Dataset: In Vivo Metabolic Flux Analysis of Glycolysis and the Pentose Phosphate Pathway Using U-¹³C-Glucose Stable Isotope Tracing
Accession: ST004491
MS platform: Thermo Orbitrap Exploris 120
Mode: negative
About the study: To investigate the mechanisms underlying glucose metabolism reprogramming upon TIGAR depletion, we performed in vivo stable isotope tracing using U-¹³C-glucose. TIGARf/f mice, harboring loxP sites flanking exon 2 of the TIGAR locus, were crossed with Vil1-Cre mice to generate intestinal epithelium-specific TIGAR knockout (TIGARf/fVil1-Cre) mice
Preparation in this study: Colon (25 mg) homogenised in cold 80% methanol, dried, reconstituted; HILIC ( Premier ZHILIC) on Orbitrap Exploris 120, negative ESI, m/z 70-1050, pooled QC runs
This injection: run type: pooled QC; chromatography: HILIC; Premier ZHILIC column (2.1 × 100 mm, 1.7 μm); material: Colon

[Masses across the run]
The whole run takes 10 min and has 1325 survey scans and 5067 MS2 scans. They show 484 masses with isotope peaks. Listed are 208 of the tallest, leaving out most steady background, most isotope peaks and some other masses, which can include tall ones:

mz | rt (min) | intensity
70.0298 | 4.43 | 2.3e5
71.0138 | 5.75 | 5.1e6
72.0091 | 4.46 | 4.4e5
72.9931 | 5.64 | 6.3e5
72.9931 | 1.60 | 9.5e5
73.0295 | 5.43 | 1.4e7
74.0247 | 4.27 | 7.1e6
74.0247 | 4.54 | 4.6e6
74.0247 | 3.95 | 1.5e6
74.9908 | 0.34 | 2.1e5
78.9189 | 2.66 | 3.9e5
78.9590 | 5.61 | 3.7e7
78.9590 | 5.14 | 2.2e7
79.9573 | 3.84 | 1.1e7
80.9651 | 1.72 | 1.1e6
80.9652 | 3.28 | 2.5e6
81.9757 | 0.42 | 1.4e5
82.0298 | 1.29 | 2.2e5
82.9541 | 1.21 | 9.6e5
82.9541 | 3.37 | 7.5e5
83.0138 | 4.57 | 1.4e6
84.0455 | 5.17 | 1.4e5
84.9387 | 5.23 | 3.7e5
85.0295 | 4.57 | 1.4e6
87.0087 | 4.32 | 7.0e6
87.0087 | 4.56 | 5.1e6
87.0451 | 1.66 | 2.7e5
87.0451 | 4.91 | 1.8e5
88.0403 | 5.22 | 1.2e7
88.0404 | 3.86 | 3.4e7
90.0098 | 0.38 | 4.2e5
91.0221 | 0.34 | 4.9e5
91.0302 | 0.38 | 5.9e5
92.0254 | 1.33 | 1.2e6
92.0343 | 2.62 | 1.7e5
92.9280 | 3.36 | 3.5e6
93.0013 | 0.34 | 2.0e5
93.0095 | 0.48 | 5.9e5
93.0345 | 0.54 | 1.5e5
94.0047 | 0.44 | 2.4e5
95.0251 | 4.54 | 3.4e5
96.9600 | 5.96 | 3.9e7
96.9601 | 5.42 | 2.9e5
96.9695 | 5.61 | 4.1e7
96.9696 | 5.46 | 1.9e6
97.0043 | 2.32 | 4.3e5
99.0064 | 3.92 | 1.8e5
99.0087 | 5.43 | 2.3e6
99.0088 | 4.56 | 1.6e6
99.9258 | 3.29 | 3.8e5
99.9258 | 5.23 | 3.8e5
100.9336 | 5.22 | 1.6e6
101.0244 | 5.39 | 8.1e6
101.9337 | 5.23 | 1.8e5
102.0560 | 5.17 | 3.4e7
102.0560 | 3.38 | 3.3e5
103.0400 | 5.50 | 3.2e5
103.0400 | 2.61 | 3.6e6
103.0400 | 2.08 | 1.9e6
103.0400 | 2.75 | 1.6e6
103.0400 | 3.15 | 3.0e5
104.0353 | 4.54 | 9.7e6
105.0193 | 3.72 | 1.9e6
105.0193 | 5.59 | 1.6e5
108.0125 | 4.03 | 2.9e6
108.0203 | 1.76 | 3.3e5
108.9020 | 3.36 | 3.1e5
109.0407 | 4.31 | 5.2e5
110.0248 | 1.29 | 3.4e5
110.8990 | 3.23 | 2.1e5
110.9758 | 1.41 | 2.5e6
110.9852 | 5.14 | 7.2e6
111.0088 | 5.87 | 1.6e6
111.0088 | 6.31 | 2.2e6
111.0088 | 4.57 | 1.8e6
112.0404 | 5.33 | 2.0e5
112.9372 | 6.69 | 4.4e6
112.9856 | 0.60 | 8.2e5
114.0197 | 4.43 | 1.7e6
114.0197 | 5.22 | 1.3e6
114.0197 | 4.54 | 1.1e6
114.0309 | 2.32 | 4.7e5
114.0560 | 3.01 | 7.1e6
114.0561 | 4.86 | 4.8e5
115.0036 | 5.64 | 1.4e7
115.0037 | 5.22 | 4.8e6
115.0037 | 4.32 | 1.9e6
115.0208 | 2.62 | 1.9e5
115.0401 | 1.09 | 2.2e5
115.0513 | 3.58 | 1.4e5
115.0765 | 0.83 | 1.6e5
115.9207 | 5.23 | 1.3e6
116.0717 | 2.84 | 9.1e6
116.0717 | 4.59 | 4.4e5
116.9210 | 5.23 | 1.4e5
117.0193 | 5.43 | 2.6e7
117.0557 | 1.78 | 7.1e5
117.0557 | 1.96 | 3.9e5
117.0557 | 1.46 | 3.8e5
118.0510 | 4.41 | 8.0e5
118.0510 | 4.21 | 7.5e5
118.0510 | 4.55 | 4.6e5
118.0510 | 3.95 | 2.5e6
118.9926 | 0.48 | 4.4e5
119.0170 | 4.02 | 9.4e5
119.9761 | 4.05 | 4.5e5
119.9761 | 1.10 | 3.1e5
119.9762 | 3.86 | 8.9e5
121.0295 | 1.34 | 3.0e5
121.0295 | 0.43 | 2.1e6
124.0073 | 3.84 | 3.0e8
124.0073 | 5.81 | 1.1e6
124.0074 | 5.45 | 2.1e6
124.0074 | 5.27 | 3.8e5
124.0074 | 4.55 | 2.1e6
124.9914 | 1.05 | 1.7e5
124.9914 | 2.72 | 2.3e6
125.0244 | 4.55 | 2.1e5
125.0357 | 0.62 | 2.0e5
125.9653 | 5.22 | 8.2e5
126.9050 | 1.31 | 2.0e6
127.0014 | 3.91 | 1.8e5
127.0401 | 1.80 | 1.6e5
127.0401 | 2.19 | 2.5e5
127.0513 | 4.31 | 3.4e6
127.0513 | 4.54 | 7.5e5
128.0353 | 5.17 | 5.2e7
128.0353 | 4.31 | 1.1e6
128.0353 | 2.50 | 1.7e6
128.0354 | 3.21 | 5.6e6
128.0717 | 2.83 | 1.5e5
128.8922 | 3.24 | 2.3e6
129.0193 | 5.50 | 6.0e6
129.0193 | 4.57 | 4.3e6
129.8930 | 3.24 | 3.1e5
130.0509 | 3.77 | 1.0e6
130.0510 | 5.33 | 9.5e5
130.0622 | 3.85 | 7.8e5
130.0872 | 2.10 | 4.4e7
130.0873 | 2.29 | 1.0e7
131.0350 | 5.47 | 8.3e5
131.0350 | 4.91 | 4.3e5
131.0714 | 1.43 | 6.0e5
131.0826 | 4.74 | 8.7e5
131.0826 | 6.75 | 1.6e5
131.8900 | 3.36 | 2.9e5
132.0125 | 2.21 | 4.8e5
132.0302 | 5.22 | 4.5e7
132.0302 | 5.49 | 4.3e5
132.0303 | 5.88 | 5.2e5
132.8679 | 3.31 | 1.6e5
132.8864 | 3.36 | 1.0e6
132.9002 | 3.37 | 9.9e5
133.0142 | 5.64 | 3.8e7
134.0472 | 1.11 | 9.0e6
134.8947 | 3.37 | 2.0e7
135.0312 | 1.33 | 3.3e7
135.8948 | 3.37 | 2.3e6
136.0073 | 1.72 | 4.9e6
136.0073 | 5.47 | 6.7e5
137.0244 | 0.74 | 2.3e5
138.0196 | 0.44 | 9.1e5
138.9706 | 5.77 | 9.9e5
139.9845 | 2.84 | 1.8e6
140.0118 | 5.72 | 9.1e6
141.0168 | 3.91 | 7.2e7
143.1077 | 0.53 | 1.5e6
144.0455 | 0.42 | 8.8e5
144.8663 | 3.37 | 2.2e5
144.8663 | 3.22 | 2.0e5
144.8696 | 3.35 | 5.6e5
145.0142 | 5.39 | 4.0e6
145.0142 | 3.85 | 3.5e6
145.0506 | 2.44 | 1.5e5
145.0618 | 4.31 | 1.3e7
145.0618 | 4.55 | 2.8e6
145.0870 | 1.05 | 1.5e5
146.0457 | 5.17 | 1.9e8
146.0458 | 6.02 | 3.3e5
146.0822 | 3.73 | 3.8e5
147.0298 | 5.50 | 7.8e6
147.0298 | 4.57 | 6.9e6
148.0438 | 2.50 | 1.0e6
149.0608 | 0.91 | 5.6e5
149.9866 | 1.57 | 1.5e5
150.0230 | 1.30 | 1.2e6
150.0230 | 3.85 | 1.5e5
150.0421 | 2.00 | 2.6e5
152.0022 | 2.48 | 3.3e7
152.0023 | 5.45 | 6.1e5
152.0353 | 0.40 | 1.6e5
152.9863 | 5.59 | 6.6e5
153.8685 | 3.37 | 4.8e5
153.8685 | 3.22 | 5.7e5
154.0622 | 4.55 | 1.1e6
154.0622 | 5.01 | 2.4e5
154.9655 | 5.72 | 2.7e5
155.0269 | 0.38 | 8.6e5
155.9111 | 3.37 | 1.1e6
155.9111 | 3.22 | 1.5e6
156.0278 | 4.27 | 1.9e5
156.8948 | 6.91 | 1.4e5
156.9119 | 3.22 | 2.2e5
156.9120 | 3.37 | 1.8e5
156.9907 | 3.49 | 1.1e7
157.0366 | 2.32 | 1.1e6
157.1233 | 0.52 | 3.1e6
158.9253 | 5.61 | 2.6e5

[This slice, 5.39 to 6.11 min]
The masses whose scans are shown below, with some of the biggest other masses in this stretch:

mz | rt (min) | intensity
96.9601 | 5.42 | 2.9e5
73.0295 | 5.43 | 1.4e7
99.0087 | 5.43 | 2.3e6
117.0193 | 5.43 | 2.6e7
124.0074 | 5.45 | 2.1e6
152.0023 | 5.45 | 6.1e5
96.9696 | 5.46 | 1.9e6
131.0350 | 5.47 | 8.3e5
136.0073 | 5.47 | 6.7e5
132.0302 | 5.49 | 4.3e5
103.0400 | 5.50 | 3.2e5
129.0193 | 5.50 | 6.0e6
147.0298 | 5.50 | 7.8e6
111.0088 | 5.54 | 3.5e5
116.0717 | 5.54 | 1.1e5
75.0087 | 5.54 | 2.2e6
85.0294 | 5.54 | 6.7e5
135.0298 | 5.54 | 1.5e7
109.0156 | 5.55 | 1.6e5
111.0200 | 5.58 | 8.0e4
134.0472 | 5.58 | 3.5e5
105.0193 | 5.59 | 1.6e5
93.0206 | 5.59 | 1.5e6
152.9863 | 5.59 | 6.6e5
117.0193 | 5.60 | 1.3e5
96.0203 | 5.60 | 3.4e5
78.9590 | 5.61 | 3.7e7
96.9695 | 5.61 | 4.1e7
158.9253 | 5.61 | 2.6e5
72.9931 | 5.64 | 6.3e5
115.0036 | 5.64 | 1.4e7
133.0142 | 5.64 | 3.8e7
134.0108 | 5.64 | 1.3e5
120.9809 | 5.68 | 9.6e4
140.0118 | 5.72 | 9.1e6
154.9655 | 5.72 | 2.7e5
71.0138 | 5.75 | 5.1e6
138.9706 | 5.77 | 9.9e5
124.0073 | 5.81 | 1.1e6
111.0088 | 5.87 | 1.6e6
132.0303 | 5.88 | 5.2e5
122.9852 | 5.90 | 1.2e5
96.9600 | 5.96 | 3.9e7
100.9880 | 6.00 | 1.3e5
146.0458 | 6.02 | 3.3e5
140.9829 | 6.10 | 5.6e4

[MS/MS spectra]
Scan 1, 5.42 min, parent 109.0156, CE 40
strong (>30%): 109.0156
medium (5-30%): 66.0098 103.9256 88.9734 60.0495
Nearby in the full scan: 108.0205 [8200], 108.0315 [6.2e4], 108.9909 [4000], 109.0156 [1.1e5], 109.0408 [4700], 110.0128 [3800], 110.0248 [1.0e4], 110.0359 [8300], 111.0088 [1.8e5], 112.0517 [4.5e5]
C3HN4O-; most likely C3H2N4O as [M-H]-. No structure assigned.

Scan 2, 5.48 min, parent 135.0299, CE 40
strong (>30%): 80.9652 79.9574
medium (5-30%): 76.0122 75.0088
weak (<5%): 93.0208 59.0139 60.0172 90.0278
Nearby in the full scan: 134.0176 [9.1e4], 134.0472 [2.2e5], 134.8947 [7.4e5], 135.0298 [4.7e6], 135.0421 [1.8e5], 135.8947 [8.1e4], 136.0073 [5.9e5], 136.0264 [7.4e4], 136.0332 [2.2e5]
The ion is C4H7O5-. This ion alone may not settle the call. Some main peaks are unassigned, so the spectrum may be mixed.

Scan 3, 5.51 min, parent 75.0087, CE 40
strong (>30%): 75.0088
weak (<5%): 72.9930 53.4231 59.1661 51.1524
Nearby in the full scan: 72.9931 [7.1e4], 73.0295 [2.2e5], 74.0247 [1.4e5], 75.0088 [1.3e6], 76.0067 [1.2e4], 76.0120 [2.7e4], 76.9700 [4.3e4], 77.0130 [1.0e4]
Appears at about the same time as scan 2, whose fragments include this mass, so it may be a piece formed before the scan. From this scan alone: The ion is C2H3O3-. This scan alone may not settle the call.

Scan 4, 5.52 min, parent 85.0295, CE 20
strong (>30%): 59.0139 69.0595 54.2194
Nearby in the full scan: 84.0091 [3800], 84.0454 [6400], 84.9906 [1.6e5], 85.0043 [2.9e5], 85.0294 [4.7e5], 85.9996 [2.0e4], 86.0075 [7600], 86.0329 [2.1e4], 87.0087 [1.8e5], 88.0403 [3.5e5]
The ion is C4H5O2-. This ion alone may not settle the call. Some main peaks are unassigned, so the spectrum may be mixed. The spectrum may be mixed.

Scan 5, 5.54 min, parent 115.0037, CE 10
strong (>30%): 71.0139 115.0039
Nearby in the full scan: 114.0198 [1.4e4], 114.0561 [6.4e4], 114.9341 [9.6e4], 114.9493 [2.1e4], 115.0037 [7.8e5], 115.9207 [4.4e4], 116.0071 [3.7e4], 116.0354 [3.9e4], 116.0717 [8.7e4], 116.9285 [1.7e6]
C4H3O4-; most likely C4H4O4 as [M-H]-. No structure assigned. (p = 0.99).
Structure candidates for C4H4O4 [M-H]-, most likely first: Fumaric acid, O=C(O)C=CC(=O)O 0.15; 3-hydroxy-4-oxobut-2-enoic acid, O=CC(O)=CC(=O)O 0.11; other 0.74
Assigned peaks: m/z 115.0039 precursor; m/z 71.0139 C3H3O2- (CO2 lost)

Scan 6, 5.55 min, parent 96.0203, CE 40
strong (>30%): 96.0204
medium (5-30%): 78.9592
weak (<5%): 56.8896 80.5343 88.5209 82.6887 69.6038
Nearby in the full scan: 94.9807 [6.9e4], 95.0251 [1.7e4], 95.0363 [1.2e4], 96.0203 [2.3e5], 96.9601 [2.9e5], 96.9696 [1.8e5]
The ion is C3H2N3O-. This scan alone may not settle the call.

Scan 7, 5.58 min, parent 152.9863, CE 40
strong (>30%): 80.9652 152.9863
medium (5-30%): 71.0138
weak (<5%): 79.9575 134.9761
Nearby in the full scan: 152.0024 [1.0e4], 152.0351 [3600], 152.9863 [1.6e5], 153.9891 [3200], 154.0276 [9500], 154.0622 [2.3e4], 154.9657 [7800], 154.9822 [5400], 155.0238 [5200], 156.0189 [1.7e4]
Tentatively 3-Sulfopropanoic acid, O=C(O)CCS(=O)(=O)O (C3H6O5S, [M-H]-). (p = 0.58). Likely class: Organic sulfonic acids and derivatives.
Structure candidates for C3H6O5S [M-H]-, most likely first: 3-Sulfopropanoic acid, O=C(O)CCS(=O)(=O)O 0.58; 3-hydroxy-2-oxopropane-1-sulfonic acid, O=C(CO)CS(=O)(=O)O 0.05; other 0.37
Assigned peaks: m/z 152.9863 precursor; m/z 80.9652 HO3S- (C3H4O2 lost); m/z 71.0138 C3H3O2- (H2O3S lost)

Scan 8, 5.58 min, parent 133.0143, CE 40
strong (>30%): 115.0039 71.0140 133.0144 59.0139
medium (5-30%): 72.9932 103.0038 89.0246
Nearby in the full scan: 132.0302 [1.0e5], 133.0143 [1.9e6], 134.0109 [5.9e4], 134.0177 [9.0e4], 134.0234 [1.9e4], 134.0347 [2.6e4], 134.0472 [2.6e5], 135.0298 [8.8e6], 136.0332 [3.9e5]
[M-H]-, C4H6O5, O=C(O)CC(O)C(=O)O, Malic acid [level 2].
Assigned peaks: m/z 133.0144 precursor; m/z 115.0039 C4H3O4- (H2O lost); m/z 89.0246 C3H5O3- (CO2 lost); m/z 72.9932 C2HO3- (C2H4O2 lost); m/z 71.0140 C3H3O2- (CH2O3 lost); m/z 59.0139 C2H3O2- acetate or sugar cross-ring ion

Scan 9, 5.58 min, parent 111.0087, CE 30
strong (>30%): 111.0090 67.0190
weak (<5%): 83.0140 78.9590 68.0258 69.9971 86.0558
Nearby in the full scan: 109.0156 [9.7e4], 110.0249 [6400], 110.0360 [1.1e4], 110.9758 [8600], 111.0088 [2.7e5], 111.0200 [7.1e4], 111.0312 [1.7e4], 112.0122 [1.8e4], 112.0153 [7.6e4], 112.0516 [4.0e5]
C5H3O3-; most likely C5H4O3 as [M-H]-. No structure assigned. (p = 0.97).
Structure candidates for C5H4O3 [M-H]-, most likely first: O=C1C=CC(=CO)O1 (in silico) 0.14; 3-hydroxy-2H-pyran-2-one, O=c1occcc1O 0.08; Citraconic anhydride, CC1=CC(=O)OC1=O 0.05; other 0.73
Assigned peaks: m/z 111.0090 precursor; m/z 83.0140 C4H3O2- (CO lost); m/z 67.0190 C4H3O- (CO2 lost)

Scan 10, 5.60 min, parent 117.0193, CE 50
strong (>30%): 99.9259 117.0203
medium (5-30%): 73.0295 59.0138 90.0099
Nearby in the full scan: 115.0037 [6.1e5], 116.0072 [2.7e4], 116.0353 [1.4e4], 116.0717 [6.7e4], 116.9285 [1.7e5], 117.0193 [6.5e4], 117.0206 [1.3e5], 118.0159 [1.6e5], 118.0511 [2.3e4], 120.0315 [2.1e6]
The ion is C4H5O4-. The spectrum may be mixed.

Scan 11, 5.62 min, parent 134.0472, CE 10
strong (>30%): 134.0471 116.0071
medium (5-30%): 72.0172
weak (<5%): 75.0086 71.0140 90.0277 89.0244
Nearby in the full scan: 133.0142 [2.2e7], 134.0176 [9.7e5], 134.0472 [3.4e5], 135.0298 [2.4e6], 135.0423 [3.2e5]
Tentative composition C5H4N5-. The spectrum may be mixed.

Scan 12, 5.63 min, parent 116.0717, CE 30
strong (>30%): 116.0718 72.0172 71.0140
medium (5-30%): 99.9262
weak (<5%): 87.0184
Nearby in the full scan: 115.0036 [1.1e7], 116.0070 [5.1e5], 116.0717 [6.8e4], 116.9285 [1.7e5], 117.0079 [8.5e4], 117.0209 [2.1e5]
C5H10NO2-; most likely C5H11NO2 as [M-H]-. No structure assigned. The spectrum may be mixed.

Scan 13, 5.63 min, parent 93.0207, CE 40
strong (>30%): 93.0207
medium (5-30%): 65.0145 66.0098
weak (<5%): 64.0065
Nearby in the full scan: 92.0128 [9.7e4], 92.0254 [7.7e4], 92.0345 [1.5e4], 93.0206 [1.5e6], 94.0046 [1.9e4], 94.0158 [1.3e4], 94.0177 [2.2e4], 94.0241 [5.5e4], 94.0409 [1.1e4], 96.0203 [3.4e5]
C3HN4-; most likely C3H2N4 as [M-H]-. No structure assigned.

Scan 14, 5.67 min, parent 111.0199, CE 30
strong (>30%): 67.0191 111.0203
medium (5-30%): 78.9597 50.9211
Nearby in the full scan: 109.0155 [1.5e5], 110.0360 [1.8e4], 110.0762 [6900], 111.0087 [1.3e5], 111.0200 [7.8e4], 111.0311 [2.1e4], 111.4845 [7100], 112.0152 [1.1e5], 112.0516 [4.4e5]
C4H3N2O2-; most likely C4H4N2O2 as [M-H]-. No structure assigned. The spectrum may be mixed.

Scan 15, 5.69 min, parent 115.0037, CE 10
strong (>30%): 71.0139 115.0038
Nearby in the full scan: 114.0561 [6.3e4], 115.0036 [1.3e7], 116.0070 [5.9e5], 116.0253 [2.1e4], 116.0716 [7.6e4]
Comes out with scan 8, and together they fit one molecule, C4H6O5, as [M-H]- there and [M-H-H2O]- here. So this ion is probably C4H3O4-.
Structure candidates for C4H4O4 [M-H]-, most likely first: Fumaric acid, O=C(O)C=CC(=O)O 0.28; cyclobuta-1,3-diene-1,2,3,4-tetrol, OC1=C(O)C(O)=C1O 0.04; dioxane-3,6-dione, O=C1CCC(=O)OO1 0.03; 3-hydroxyoxolane-2,5-dione, O=C1CC(O)C(=O)O1 0.03; other 0.62
Assigned peaks: m/z 115.0038 precursor; m/z 71.0139 C3H3O2- (CO2 lost)

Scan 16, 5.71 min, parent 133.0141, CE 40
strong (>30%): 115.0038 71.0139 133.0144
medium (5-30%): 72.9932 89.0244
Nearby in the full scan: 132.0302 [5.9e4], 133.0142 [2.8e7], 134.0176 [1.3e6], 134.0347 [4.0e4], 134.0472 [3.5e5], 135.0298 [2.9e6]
The ion is C4H5O5-. (p = 1.00). Likely class: Hydroxy acids and derivatives.
Assigned peaks: m/z 133.0144 precursor; m/z 115.0038 C4H3O4- (H2O lost); m/z 89.0244 C3H5O3- (CO2 lost); m/z 72.9932 C2HO3- (C2H4O2 lost); m/z 71.0139 C3H3O2- (CH2O3 lost)

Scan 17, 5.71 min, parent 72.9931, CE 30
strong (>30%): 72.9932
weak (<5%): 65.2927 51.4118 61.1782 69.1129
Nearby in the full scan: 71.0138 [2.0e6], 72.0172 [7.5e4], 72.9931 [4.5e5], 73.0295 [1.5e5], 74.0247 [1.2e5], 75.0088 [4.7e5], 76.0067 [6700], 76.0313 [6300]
Elutes with scan 8, whose fragments include this mass, so it may be a piece broken off in the ion source. Going by this scan only: The ion is C2HO3-. This ion alone may not settle the call.

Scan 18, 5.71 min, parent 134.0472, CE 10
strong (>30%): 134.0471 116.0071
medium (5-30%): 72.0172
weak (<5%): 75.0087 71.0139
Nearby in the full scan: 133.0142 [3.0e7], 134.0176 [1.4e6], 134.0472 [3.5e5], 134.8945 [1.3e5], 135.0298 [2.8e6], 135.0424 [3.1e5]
Tentative composition C5H4N5-. The spectrum may be mixed.

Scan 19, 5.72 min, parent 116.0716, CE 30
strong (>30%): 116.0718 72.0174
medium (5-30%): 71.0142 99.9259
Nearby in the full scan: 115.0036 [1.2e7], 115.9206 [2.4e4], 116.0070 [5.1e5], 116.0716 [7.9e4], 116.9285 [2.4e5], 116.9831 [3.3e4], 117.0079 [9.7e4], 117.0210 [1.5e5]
C5H10NO2-; most likely C5H11NO2 as [M-H]-. No structure assigned. The spectrum may be mixed.

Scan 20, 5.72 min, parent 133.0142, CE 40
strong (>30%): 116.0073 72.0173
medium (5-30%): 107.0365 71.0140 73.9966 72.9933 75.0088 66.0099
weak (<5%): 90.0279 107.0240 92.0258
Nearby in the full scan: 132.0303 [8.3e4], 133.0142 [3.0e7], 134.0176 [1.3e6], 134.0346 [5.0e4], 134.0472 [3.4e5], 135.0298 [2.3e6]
The ion is C4H5O5-. Some main peaks are unassigned, so the spectrum may be mixed.

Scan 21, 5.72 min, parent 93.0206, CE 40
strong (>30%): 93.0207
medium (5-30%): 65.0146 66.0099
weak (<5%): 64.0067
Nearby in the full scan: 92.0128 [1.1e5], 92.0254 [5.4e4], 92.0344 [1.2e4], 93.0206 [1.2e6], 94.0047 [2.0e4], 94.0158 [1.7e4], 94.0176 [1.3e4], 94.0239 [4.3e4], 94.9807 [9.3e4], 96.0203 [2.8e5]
C3HN4-; most likely C3H2N4 as [M-H]-. No structure assigned.

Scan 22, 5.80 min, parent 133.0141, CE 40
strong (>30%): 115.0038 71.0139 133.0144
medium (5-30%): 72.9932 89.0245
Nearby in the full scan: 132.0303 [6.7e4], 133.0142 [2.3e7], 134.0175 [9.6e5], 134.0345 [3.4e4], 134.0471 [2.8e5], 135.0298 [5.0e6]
Malic acid, C4H6O5, [M-H]-, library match (level 2). SMILES O=C(O)CC(O)C(=O)O No standard was run, so an isomer is possible.
Assigned peaks: m/z 133.0144 precursor; m/z 115.0038 C4H3O4- (H2O lost); m/z 89.0245 C3H5O3- (CO2 lost); m/z 72.9932 C2HO3- (C2H4O2 lost); m/z 71.0139 C3H3O2- (CH2O3 lost)

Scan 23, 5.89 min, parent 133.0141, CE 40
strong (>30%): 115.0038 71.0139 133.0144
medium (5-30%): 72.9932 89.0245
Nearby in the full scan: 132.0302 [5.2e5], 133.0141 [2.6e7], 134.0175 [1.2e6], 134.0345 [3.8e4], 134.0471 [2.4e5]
C4H6O5, seen as [M-H]-. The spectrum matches Malic acid, O=C(O)CC(O)C(=O)O (MSI level 2).
Assigned peaks: m/z 133.0144 precursor; m/z 115.0038 C4H3O4- (H2O lost); m/z 89.0245 C3H5O3- (CO2 lost); m/z 72.9932 C2HO3- (C2H4O2 lost); m/z 71.0139 C3H3O2- (CH2O3 lost)

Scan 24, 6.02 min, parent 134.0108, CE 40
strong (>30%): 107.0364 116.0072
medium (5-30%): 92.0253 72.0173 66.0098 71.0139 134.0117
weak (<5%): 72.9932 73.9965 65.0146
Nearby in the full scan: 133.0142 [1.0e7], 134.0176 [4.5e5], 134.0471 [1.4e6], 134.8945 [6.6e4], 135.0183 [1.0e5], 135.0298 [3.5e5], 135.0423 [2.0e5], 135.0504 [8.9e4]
Fragments with one fitting formula: 71.0139 C3H3O2-. The spectrum may be mixed.

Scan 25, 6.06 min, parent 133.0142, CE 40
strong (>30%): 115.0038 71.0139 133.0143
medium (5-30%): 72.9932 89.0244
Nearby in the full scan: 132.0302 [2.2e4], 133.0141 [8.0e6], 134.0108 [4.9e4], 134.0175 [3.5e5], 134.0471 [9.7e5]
Neutral formula C4H6O5 ([M-H]-); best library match Malic acid, SMILES O=C(O)CC(O)C(=O)O. (Hydroxy acids and derivatives).
Assigned peaks: m/z 133.0143 precursor; m/z 115.0038 C4H3O4- (H2O lost); m/z 89.0244 C3H5O3- (CO2 lost); m/z 72.9932 C2HO3- (C2H4O2 lost); m/z 71.0139 C3H3O2- (CH2O3 lost)

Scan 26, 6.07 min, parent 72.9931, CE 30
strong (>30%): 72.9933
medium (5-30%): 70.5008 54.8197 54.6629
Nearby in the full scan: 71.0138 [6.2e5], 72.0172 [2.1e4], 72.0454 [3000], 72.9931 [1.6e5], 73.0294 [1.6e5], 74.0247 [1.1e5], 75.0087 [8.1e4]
This mass peaks at the same time as that of scan 8, whose fragments include this mass, so it may be a piece broken off in the ion source. Without that clue: The ion is C2HO3-. This ion alone may not settle the call. The spectrum may be mixed.

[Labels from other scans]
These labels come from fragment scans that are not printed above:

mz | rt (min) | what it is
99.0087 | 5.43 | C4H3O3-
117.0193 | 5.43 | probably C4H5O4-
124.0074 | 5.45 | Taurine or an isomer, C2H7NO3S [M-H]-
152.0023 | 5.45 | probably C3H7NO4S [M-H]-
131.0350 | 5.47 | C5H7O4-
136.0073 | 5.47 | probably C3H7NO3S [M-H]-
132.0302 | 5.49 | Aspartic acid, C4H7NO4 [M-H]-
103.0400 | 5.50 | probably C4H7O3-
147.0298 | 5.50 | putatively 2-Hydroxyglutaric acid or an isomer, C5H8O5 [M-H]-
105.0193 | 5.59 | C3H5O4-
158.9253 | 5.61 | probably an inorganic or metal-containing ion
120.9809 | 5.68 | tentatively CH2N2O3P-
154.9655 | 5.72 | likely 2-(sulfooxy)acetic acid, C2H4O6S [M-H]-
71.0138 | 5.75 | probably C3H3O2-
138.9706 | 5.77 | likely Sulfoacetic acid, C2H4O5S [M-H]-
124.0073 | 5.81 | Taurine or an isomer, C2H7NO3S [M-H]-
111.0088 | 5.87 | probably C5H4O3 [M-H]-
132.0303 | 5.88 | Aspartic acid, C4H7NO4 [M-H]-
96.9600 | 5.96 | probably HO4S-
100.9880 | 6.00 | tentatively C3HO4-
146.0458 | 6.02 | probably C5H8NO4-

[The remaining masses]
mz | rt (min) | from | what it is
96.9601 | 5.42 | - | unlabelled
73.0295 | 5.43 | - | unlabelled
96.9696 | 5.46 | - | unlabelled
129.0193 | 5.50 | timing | probably [M-H-H2O]- of the molecule that gives 147.0298 (putatively 2-Hydroxyglutaric acid or an isomer)
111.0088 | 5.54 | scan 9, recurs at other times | probably C5H4O3 [M-H]- (perhaps background, or a peak's tail)
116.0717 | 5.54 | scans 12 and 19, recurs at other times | probably C5H11NO2 [M-H]- (the spectrum may be mixed) (perhaps background, or a peak's tail)
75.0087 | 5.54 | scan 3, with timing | C2H3O3-, probably an in-source fragment of the molecule that gives 135.0298 (C4H7O5-)
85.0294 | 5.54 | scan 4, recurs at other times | probably C4H5O2- (the spectrum may be mixed) (perhaps background, or a peak's tail)
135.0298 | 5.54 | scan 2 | probably C4H7O5- (the spectrum may be mixed)
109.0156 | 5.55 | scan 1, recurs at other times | probably C3H2N4O [M-H]- (perhaps background, or a peak's tail)
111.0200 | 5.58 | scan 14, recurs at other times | probably C4H4N2O2 [M-H]- (the spectrum may be mixed) (perhaps background, or a peak's tail)
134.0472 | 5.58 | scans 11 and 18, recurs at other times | tentatively C5H4N5- (the spectrum may be mixed) (perhaps background, or a peak's tail)
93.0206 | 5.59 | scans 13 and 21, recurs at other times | probably C3H2N4 [M-H]- (perhaps background, or a peak's tail)
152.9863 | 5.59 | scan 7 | tentatively 3-Sulfopropanoic acid, C3H6O5S [M-H]-
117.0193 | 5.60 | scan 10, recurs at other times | probably C4H5O4- (the spectrum may be mixed) (perhaps background, or a peak's tail)
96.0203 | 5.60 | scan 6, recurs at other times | probably C3H2N3O- (perhaps background, or a peak's tail)
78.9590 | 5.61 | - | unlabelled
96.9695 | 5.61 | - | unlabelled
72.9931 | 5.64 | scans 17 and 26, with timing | C2HO3-, probably an in-source fragment of the molecule that gives 133.0142 (putatively Malic acid)
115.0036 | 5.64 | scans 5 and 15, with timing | probably [M-H-H2O]- of the molecule that gives 133.0142 (putatively Malic acid)
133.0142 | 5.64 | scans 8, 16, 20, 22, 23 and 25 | putatively Malic acid, C4H6O5 [M-H]-
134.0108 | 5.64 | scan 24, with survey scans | probably an isotope peak of 133.0142
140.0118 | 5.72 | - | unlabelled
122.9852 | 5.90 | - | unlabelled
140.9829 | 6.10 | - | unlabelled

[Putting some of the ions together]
- At 5.50 min, 2 masses probably come from one molecule, putatively 2-Hydroxyglutaric acid or an isomer (C5H8O5): 147.0298 [M-H]- and 129.0193 [M-H-H2O]-.
- At 5.64 min, 3 masses probably come from one molecule, putatively Malic acid (C4H6O5): 133.0142 [M-H]-, 115.0036 [M-H-H2O]- and 72.9931 fragment.